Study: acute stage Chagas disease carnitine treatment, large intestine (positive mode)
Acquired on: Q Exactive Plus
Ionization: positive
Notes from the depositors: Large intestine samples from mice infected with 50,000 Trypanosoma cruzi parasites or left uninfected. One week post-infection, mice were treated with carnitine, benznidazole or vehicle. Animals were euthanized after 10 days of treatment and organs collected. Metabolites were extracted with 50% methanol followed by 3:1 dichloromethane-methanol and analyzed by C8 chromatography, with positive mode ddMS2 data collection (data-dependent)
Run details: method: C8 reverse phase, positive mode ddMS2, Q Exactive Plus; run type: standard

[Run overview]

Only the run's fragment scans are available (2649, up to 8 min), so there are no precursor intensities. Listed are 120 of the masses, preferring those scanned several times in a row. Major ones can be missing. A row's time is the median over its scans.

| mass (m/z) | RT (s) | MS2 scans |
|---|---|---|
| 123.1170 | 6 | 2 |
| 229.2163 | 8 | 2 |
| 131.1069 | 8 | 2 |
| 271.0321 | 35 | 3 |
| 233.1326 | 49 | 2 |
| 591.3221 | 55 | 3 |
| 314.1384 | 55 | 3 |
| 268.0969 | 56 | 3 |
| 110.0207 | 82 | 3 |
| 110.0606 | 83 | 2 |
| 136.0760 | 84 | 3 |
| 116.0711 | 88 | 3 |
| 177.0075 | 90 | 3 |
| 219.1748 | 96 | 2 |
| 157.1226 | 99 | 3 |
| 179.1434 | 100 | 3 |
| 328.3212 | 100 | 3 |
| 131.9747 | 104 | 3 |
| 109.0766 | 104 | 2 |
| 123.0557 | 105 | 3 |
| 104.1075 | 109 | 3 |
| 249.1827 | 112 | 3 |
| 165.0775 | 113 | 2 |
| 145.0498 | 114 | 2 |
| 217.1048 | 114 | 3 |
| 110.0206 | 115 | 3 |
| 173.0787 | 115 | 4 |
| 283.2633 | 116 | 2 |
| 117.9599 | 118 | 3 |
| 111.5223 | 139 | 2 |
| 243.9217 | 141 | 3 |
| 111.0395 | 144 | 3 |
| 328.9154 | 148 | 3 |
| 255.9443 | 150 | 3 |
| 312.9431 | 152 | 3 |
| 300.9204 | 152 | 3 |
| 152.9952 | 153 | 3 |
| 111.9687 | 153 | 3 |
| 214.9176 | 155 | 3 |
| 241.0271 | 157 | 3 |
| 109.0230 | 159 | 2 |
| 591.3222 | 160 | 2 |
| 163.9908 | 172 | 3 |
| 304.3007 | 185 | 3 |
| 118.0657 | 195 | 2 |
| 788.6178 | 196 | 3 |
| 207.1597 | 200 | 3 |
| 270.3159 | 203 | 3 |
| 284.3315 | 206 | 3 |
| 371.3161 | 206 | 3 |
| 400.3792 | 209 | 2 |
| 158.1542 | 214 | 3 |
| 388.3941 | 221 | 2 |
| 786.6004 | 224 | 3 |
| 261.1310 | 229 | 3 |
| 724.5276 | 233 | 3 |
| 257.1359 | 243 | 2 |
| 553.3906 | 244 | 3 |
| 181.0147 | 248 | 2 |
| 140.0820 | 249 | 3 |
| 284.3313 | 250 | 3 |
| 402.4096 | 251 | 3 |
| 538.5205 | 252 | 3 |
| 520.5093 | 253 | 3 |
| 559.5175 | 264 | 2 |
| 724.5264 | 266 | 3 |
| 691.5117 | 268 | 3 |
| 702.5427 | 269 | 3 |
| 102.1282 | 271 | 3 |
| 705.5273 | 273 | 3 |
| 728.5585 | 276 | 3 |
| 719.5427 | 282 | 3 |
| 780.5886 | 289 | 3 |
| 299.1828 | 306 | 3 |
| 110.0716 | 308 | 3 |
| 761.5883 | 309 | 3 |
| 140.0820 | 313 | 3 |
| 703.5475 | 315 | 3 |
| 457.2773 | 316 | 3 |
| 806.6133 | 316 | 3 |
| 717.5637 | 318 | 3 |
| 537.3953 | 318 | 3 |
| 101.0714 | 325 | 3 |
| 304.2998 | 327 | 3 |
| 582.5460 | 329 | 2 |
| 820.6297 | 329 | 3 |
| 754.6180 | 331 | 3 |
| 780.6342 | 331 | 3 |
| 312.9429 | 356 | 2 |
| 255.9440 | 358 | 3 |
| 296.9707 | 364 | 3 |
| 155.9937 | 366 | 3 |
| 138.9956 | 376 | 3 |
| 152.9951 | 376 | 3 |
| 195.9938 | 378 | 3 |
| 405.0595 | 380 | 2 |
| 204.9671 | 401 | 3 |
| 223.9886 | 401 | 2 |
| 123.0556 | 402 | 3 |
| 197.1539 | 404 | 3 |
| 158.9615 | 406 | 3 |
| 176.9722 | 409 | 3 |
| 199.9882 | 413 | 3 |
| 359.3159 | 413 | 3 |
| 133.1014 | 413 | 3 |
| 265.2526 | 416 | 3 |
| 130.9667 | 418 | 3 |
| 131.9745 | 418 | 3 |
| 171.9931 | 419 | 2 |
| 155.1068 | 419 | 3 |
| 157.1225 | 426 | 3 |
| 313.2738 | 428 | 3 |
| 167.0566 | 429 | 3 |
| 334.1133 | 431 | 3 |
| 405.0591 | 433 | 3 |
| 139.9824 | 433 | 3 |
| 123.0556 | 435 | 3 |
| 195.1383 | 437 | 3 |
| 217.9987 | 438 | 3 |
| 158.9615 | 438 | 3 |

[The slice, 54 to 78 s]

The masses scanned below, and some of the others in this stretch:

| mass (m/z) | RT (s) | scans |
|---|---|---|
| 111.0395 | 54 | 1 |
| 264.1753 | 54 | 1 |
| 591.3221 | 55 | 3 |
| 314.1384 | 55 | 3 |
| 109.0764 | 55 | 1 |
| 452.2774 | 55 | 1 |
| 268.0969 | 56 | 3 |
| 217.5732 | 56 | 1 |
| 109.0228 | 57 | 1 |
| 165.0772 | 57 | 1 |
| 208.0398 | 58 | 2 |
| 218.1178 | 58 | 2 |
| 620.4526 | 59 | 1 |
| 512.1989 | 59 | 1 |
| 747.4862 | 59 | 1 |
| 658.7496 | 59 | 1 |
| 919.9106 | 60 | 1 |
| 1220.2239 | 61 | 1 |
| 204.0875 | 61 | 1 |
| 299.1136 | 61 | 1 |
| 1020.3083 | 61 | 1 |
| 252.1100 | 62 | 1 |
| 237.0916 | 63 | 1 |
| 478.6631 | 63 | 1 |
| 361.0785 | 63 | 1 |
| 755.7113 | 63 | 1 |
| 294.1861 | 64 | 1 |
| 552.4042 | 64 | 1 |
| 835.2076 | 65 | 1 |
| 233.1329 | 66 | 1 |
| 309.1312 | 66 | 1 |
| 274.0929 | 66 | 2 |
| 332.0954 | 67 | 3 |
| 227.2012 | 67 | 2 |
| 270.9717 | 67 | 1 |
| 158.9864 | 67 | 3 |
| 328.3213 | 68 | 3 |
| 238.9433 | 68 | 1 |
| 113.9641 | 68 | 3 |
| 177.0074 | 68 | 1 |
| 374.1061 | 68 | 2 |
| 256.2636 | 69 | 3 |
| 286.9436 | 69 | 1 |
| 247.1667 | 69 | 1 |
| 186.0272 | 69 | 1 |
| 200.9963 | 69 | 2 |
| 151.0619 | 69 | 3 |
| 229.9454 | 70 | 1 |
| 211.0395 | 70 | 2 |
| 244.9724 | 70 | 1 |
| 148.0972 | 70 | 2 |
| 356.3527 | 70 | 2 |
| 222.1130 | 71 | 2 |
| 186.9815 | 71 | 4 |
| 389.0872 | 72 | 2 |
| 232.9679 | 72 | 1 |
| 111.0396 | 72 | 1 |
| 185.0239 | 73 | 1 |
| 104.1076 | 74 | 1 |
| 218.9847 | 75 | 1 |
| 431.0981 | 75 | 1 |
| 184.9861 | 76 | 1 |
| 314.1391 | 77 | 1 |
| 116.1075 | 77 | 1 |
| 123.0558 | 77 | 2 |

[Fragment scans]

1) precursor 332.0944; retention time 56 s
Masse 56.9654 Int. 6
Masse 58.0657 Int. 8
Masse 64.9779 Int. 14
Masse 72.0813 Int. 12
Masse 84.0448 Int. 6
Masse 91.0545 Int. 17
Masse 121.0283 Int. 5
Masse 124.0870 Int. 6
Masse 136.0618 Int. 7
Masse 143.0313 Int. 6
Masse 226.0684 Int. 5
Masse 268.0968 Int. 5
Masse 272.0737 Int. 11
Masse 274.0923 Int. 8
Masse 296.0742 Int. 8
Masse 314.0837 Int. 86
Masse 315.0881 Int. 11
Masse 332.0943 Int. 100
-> Tentatively N-acetylneuraminate, CC(=O)NC1C(O)CC(O)(C(=O)O)OC1C(O)C(O)CO (C11H19NO9, [M+Na]+).
Peak formulas, by exact mass: 58.0657 C3H8N+; 72.0813 C4H10N+; 84.0448 C4H6NO+; 91.0545 C7H7+; 121.0283 C7H5O2+; 143.0313 C4H8NaO4+; 226.0684 C8H13NNaO5+; 272.0737 C9H15NNaO7+ (loss of C2H4O2); 274.0923 C11H16NO7+; 314.0837 C11H17NNaO8+ (loss of H2O); 332.0943 C11H19NNaO9+ precursor
Structure candidates for C11H19NO9 [M+Na]+, most likely first: N-acetylneuraminate, CC(=O)NC1C(O)CC(O)(C(=O)O)OC1C(O)C(O)CO (58%); other (42%)

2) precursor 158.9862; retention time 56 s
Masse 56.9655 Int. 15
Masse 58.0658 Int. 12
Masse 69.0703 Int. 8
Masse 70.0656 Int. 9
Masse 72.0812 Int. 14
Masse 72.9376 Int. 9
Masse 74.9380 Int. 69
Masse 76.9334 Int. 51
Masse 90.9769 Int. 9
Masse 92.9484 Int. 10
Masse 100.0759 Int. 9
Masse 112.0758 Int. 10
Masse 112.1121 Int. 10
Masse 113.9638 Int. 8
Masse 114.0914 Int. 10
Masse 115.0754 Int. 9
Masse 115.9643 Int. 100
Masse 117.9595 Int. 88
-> Reads as inorganic or metal-containing ion.

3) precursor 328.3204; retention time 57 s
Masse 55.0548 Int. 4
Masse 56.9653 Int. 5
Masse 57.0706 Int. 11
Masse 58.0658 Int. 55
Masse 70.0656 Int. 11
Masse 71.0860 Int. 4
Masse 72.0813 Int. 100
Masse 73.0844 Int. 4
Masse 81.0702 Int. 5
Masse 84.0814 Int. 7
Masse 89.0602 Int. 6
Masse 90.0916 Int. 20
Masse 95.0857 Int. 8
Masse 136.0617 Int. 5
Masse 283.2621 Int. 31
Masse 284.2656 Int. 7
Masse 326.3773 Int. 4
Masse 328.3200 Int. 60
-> Likely formula C20H41NO2 ([M+H]+, ion C20H42NO2+). A better scan would help confirm this.
Peak formulas, by exact mass: 55.0548 C4H7+; 57.0706 C4H9+; 58.0658 C3H8N+; 70.0656 C4H8N+; 71.0860 C5H11+; 72.0813 C4H10N+; 81.0702 C6H9+; 84.0814 C5H10N+; 90.0916 C4H12NO+; 95.0857 C7H11+; 328.3200 C20H42NO2+ precursor
Structure candidates for C20H41NO2 [M+H]+, most likely first: 2-(dimethylamino)ethyl hexadecanoate, CCCCCCCCCCCCCCCC(=O)OCCN(C)C (13%); 1-(dimethylamino)ethyl hexadecanoate, CCCCCCCCCCCCCCCC(=O)OC(C)N(C)C (8%); other (79%)

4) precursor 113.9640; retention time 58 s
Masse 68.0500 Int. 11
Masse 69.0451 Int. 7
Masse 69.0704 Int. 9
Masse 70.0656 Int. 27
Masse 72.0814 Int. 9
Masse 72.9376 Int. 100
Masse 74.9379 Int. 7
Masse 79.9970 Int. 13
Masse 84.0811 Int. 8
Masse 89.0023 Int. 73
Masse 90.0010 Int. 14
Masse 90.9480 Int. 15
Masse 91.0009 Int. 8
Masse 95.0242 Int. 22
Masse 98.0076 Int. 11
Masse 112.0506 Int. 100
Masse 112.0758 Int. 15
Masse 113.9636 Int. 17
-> Formula: undetermined. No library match.

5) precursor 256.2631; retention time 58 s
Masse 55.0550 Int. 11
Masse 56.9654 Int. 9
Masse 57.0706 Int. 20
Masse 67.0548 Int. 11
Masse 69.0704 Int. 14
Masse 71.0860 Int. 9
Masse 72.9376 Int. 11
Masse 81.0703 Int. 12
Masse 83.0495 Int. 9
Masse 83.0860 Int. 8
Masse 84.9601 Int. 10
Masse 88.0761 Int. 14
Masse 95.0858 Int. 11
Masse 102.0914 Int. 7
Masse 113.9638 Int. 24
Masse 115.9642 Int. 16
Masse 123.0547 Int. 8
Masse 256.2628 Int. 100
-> The ion is C16H34NO+.
Peak formulas, by exact mass: 55.0550 C4H7+; 57.0706 C4H9+; 67.0548 C5H7+; 69.0704 C5H9+; 71.0860 C5H11+; 81.0703 C6H9+; 83.0495 C5H7O+; 83.0860 C6H11+; 88.0761 C4H10NO+; 95.0858 C7H11+; 102.0914 C5H12NO+; 256.2628 C16H34NO+ precursor
Structure candidates for C16H33NO [M+H]+, most likely first: Palmitamide, CCCCCCCCCCCCCCCC(N)=O (26%); other (74%)

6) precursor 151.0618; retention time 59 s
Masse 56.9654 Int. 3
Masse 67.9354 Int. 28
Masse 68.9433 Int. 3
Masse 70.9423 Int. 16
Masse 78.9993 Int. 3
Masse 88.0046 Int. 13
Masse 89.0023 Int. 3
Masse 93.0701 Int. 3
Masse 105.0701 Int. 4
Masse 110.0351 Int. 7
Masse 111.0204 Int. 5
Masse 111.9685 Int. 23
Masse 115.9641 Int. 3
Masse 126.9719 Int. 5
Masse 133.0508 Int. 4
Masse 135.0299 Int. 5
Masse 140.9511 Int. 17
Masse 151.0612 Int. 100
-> Ion formula probably C6H7N4O+.

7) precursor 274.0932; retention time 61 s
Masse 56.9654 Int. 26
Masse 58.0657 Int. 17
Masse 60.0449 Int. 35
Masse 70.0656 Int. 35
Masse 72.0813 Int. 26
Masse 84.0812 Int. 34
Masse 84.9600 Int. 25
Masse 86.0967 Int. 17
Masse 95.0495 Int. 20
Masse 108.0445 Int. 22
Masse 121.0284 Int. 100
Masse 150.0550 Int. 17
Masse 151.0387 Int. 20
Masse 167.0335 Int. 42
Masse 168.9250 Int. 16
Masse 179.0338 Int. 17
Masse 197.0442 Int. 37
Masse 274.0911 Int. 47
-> Ion formula probably C11H16NO7+.
Peak formulas, by exact mass: 58.0657 C3H8N+; 60.0449 C2H6NO+; 70.0656 C4H8N+; 72.0813 C4H10N+; 84.0812 C5H10N+; 86.0967 C5H12N+; 95.0495 C6H7O+; 108.0445 C6H6NO+; 121.0284 C7H5O2+; 150.0550 C8H8NO2+; 151.0387 C8H7O3+; 167.0335 C8H7O4+; 179.0338 C9H7O4+; 197.0442 C9H9O5+ (loss of C2H7NO2); 274.0911 C11H16NO7+ precursor

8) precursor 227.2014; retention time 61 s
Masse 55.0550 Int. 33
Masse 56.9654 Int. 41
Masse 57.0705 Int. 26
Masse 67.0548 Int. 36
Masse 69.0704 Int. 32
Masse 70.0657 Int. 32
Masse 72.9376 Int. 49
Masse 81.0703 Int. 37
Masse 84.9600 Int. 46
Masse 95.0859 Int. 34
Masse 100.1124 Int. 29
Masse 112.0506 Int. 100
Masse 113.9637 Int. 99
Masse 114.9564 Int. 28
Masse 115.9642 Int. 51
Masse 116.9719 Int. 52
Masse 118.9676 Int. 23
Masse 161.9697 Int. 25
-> Small ions: 95.0859 C7H11+, 81.0703 C6H9+, 69.0704 C5H9+, 67.0548 C5H7+, 57.0705 C4H9+, 55.0550 C4H7+. Formula: undetermined. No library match.

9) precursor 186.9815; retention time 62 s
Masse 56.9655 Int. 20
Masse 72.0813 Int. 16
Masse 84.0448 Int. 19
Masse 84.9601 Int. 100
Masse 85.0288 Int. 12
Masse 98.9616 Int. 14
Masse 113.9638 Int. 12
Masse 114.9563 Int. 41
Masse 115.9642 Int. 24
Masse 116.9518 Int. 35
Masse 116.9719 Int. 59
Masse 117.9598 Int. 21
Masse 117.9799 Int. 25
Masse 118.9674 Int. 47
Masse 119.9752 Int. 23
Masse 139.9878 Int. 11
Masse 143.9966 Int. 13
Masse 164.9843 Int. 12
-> Reads as inorganic or metal-containing ion.

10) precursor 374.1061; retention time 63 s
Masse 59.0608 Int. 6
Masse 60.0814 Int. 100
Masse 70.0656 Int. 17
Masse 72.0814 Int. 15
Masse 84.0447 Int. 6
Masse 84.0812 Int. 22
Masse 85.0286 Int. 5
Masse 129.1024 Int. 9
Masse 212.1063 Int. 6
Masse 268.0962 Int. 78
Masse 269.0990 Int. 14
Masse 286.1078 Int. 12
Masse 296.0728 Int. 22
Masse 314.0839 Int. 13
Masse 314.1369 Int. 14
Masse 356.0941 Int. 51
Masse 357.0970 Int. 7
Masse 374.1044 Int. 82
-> Likely formula C13H21NO10 ([M+Na]+, ion C13H21NNaO10+). This ion alone may not settle the call.
Peak formulas, by exact mass: 60.0814 C3H10N+; 70.0656 C4H8N+; 72.0814 C4H10N+; 84.0447 C4H6NO+; 84.0812 C5H10N+; 85.0286 C4H5O2+; 314.0839 C11H17NNaO8+ (loss of C2H4O2); 374.1044 C13H21NNaO10+ precursor

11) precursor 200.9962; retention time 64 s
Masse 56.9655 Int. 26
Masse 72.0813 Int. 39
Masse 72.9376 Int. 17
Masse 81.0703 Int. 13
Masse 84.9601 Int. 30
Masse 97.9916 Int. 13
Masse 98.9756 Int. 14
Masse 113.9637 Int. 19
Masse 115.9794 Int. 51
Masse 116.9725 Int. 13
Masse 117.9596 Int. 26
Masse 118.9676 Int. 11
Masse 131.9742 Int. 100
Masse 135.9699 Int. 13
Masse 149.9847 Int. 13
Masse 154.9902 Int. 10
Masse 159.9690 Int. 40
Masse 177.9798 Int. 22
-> Reads as inorganic or metal-containing ion. A better scan would help confirm this.

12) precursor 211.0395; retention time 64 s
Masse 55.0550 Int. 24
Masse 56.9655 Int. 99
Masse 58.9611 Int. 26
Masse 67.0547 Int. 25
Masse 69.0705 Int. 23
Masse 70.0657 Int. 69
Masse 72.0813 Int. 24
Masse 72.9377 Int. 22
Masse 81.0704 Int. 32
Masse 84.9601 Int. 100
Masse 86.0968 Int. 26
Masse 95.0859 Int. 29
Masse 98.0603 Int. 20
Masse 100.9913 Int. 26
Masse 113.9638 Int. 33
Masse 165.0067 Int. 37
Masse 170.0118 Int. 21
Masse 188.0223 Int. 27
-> Small ions: 72.0813 C4H10N+, 70.0657 C4H8N+, 55.0550 C4H7+. Formula: undetermined. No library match.

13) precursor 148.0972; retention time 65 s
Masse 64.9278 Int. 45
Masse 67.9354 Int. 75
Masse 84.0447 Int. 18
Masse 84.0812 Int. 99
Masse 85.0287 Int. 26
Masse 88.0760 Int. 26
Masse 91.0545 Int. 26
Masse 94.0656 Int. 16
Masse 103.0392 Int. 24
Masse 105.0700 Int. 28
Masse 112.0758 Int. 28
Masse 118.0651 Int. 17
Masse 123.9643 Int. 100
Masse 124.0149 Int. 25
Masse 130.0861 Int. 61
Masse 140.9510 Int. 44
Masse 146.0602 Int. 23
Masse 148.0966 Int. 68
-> The ion is C6H14NO3+.

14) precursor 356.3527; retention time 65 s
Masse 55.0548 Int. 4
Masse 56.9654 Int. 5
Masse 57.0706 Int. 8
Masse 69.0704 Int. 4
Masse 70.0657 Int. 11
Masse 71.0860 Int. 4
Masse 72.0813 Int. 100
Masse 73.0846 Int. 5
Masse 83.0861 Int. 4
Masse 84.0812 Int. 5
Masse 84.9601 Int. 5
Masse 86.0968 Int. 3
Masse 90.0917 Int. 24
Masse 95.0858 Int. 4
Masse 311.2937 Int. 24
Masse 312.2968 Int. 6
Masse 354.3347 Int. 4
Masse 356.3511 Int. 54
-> Likely formula C22H45NO2 ([M+H]+, ion C22H46NO2+).
Peak formulas, by exact mass: 55.0548 C4H7+; 57.0706 C4H9+; 69.0704 C5H9+; 70.0657 C4H8N+; 72.0813 C4H10N+; 84.0812 C5H10N+; 90.0917 C4H12NO+; 311.2937 C20H39O2+ (loss of C2H7N); 356.3511 C22H46NO2+ precursor
Structure candidates for C22H45NO2 [M+H]+, most likely first: 2-(dimethylamino)ethyl octadecanoate, CCCCCCCCCCCCCCCCCC(=O)OCCN(C)C (18%); 1-(dimethylamino)ethyl octadecanoate, CCCCCCCCCCCCCCCCCC(=O)OC(C)N(C)C (4%); other (78%)

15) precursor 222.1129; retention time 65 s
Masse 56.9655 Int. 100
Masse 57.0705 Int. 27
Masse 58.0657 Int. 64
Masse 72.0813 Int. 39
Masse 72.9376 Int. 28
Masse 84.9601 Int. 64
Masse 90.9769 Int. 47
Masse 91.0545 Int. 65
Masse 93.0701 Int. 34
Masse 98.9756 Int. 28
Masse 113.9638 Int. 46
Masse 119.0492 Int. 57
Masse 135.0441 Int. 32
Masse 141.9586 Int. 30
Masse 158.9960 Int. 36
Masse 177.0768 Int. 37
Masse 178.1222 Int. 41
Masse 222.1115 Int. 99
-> Ion formula probably C12H16NO3+.
Peak formulas, by exact mass: 57.0705 C4H9+; 91.0545 C7H7+; 93.0701 C7H9+; 119.0492 C8H7O+; 135.0441 C8H7O2+ (loss of C4H9NO); 178.1222 C11H16NO+ (loss of CO2); 222.1115 C12H16NO3+ precursor

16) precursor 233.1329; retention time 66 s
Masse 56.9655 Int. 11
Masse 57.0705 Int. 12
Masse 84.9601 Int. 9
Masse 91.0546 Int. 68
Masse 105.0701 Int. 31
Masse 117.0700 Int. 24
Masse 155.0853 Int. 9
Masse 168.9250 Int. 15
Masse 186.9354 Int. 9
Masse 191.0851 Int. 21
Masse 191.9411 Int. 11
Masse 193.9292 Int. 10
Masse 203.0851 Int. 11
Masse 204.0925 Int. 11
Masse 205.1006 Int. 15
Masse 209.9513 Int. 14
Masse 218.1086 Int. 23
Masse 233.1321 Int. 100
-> The ion is C18H17+.
Peak formulas, by exact mass: 57.0705 C4H9+; 91.0546 C7H7+; 105.0701 C8H9+; 117.0700 C9H9+; 155.0853 C12H11+ (loss of C6H6); 191.0851 C15H11+ (loss of C3H6); 203.0851 C16H11+ (loss of C2H6); 205.1006 C16H13+ (loss of C2H4); 218.1086 C17H14+•; 233.1321 C18H17+ precursor
Structure candidates, most likely first: C=CC=C1c2ccccc2CCc2ccccc21 as [M+H]+ (11%); OCCC=C1c2ccccc2CCc2ccccc21 as [M+H-H2O]+ (3%); other (86%)

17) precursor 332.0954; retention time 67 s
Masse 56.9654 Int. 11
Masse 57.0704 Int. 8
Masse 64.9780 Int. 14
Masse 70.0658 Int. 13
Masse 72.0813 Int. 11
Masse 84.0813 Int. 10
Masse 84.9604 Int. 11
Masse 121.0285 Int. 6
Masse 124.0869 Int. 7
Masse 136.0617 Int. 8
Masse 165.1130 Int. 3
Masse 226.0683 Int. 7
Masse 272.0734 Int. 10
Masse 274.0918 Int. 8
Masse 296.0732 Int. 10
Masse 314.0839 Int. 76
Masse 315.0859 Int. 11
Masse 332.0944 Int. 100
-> [M+Na]+ of C11H19NO9: N-acetylneuraminate, CC(=O)NC1C(O)CC(O)(C(=O)O)OC1C(O)C(O)CO, or an isomer much like it.
Peak formulas, by exact mass: 57.0704 C4H9+; 70.0658 C4H8N+; 72.0813 C4H10N+; 84.0813 C5H10N+; 121.0285 C7H5O2+; 165.1130 C7H17O4+; 226.0683 C8H13NNaO5+; 272.0734 C9H15NNaO7+ (loss of C2H4O2); 274.0918 C11H16NO7+; 314.0839 C11H17NNaO8+ (loss of H2O); 332.0944 C11H19NNaO9+ precursor
Structure candidates for C11H19NO9 [M+Na]+, most likely first: N-acetylneuraminate, CC(=O)NC1C(O)CC(O)(C(=O)O)OC1C(O)C(O)CO (46%); CC(=O)N(O)C1C(O)CC(O)(C(=O)O)OC1CC(O)CO (14%); CC(=O)NC1C(O)CC(O)(C(=O)O)OC(C(O)CO)C1O (7%); Aceneuramic acid, CC(=O)NC(C(O)CC(=O)C(=O)O)C(O)C(O)C(O)CO (5%); CC(=O)NC1CC(O)(C(=O)O)OC(C(O)C(O)CO)C1O (4%); other (24%)

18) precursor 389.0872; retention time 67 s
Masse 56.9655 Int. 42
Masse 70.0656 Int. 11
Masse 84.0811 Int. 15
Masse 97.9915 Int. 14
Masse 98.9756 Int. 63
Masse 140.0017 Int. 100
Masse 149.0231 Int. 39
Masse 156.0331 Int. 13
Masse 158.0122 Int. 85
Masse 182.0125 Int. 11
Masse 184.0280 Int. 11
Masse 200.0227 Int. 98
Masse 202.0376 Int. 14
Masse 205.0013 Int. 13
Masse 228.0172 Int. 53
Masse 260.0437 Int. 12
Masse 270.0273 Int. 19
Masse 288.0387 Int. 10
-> Reads as calcium adduct ion (CaC13H21N2O9+).

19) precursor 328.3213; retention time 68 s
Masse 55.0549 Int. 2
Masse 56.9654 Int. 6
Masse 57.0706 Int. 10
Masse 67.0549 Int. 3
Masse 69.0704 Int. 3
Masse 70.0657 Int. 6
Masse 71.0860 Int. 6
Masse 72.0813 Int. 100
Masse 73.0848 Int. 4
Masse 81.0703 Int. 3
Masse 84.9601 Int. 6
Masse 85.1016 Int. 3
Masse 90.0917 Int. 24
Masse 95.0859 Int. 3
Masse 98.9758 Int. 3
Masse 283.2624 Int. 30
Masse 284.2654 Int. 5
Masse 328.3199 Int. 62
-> Likely formula C20H41NO2 ([M+H]+, ion C20H42NO2+).
Peak formulas, by exact mass: 57.0706 C4H9+; 70.0657 C4H8N+; 71.0860 C5H11+; 72.0813 C4H10N+; 90.0917 C4H12NO+; 283.2624 C18H35O2+ (loss of C2H7N); 328.3199 C20H42NO2+ precursor
Structure candidates for C20H41NO2 [M+H]+, most likely first: 2-(dimethylamino)ethyl hexadecanoate, CCCCCCCCCCCCCCCC(=O)OCCN(C)C (16%); 1-(dimethylamino)ethyl hexadecanoate, CCCCCCCCCCCCCCCC(=O)OC(C)N(C)C (9%); other (75%)

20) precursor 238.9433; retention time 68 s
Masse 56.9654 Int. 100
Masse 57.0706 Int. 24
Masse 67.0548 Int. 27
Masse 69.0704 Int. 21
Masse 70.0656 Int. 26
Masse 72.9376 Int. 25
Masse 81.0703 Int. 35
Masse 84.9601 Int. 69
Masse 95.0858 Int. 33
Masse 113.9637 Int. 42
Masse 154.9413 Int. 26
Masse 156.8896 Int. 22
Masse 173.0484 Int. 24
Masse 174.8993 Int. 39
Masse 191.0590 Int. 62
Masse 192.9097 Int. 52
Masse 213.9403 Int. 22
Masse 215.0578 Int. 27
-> Formula: undetermined. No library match.

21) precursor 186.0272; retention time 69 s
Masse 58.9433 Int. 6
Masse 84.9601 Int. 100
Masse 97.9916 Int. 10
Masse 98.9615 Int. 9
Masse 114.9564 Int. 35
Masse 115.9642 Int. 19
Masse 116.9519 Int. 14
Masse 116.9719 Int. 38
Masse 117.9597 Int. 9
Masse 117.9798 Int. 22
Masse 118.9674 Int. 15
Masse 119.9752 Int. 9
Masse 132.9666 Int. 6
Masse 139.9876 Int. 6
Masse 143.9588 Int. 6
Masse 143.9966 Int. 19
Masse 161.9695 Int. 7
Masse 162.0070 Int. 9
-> Reads as inorganic or metal-containing ion.

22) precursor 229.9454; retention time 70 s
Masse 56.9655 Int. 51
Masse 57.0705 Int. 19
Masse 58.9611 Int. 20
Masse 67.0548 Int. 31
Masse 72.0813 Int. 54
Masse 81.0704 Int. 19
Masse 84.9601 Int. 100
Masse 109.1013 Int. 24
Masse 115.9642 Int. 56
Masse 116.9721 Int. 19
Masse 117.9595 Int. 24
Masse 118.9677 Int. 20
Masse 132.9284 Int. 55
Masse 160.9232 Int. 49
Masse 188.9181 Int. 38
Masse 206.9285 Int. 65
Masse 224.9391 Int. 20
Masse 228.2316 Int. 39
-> Formula: undetermined. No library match.

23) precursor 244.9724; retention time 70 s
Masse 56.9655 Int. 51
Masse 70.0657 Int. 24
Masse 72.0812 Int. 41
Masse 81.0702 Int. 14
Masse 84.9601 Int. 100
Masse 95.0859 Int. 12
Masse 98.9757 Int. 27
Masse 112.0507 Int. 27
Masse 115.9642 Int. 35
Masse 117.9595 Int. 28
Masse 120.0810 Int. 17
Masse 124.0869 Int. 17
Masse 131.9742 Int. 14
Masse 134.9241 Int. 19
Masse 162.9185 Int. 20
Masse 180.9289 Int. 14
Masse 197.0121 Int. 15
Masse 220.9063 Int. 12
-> Formula: undetermined. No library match.

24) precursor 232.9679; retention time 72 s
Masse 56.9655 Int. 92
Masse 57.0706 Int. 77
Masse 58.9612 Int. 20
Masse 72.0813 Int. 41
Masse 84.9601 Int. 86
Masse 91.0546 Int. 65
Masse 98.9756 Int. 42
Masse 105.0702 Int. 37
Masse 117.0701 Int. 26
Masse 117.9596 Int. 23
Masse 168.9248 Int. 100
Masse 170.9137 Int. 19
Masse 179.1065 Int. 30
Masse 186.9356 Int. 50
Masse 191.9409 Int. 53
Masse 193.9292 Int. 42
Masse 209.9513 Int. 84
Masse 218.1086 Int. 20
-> Reads as inorganic or metal-containing ion. A better scan would help confirm this.

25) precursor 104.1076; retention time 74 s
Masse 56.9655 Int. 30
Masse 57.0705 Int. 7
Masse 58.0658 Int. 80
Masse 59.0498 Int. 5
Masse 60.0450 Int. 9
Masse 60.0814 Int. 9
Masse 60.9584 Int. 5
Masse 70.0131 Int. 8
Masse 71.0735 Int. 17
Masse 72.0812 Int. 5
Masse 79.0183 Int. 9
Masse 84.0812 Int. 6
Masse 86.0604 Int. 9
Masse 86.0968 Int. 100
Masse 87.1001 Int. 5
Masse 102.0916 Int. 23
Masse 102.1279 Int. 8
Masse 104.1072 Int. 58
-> The ion is C5H14NO+.
Peak formulas, by exact mass: 57.0705 C4H9+ (loss of CH5NO); 58.0658 C3H8N+ (loss of C2H6O); 59.0498 C3H7O+ (loss of C2H7N); 60.0450 C2H6NO+ (loss of C3H8); 60.0814 C3H10N+ (loss of C2H4O); 72.0812 C4H10N+ (loss of CH4O); 86.0968 C5H12N+ (loss of H2O); 104.1072 C5H14NO+ precursor

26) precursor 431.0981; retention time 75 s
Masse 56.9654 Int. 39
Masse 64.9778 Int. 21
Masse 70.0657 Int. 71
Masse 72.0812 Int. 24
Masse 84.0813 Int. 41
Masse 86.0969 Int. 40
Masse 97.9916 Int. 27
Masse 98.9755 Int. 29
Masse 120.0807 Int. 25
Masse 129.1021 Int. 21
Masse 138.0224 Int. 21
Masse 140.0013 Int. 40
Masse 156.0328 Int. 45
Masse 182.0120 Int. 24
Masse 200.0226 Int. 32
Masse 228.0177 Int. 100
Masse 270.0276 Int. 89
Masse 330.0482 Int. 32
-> Reads as calcium adduct ion (CaC15H23N2O10+).

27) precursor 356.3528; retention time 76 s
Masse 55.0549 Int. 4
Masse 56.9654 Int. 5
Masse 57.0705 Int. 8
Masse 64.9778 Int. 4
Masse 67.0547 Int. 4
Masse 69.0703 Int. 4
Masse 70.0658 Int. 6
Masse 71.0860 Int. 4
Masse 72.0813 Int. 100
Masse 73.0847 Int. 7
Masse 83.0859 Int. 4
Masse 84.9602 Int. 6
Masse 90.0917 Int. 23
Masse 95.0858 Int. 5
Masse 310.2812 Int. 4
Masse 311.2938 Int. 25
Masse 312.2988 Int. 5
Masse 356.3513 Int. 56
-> Likely formula C22H45NO2 ([M+H]+, ion C22H46NO2+). Likely class: Fatty Acyls.
Peak formulas, by exact mass: 57.0705 C4H9+; 70.0658 C4H8N+; 71.0860 C5H11+; 72.0813 C4H10N+; 90.0917 C4H12NO+; 95.0858 C7H11+; 311.2938 C20H39O2+ (loss of C2H7N); 356.3513 C22H46NO2+ precursor
Structure candidates for C22H45NO2 [M+H]+, most likely first: 2-(dimethylamino)ethyl octadecanoate, CCCCCCCCCCCCCCCCCC(=O)OCCN(C)C (18%); 1-(dimethylamino)ethyl octadecanoate, CCCCCCCCCCCCCCCCCC(=O)OC(C)N(C)C (4%); other (78%)

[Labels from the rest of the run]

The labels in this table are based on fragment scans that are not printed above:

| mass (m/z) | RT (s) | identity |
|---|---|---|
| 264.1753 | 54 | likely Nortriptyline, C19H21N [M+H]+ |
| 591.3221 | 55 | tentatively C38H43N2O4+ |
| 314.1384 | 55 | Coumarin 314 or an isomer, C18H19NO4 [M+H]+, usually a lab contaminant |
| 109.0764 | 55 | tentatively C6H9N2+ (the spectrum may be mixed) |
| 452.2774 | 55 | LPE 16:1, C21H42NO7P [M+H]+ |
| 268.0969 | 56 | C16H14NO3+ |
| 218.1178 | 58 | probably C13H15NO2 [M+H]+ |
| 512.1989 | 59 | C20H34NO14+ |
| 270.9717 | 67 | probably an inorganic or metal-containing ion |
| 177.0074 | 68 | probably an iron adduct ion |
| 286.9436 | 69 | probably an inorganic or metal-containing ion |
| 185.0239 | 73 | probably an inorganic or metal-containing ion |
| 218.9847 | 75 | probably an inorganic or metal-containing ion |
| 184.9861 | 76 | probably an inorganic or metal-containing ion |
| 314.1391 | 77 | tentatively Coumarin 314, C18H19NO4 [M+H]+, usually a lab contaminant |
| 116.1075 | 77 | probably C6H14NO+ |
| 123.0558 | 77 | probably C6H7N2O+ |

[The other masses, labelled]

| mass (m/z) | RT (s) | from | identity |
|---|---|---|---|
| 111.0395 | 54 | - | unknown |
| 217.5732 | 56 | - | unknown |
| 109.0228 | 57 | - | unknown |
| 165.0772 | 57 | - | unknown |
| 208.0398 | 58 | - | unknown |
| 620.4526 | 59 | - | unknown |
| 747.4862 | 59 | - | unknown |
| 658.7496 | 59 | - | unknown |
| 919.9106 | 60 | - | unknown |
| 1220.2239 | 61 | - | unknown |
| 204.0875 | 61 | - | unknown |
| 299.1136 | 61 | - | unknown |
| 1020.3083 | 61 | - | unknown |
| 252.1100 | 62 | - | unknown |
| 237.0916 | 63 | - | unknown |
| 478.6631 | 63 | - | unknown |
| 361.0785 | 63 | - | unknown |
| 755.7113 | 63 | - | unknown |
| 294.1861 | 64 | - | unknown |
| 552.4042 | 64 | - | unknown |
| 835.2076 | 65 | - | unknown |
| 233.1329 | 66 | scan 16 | C18H17+ |
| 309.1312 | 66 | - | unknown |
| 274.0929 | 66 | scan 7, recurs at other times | tentatively C11H16NO7+ (perhaps background, or a peak's tail) |
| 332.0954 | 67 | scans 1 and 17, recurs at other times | N-acetylneuraminate or an isomer, C11H19NO9 [M+Na]+ (perhaps background, or a peak's tail) |
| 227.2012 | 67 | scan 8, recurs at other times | unknown (perhaps background, or a peak's tail) |
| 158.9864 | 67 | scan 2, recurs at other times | probably an inorganic or metal-containing ion (perhaps background, or a peak's tail) |
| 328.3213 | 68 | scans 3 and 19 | probably C20H41NO2 [M+H]+ |
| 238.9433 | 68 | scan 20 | unknown |
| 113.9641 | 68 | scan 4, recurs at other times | unknown (perhaps background, or a peak's tail) |
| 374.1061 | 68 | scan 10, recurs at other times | probably C13H21NO10 [M+Na]+ (perhaps background, or a peak's tail) |
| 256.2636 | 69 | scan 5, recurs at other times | C16H34NO+ (perhaps background, or a peak's tail) |
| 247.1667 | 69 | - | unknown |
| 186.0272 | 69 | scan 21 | probably an inorganic or metal-containing ion |
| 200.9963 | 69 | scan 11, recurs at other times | probably an inorganic or metal-containing ion (perhaps background, or a peak's tail) |
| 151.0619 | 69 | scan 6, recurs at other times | tentatively C6H7N4O+ (perhaps background, or a peak's tail) |
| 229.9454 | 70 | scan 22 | unknown |
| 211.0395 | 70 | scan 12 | unknown |
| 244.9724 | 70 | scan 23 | unknown |
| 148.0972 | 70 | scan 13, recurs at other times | probably C6H14NO3+ (perhaps background, or a peak's tail) |
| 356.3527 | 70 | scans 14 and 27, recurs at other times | probably C22H45NO2 [M+H]+ (perhaps background, or a peak's tail) |
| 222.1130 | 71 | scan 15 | tentatively C12H16NO3+ |
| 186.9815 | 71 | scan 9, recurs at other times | probably an inorganic or metal-containing ion (perhaps background, or a peak's tail) |
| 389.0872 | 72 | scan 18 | probably a calcium adduct ion |
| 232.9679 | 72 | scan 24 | probably an inorganic or metal-containing ion |
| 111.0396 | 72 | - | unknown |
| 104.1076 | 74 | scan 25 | C5H14NO+ |
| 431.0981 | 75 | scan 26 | probably a calcium adduct ion |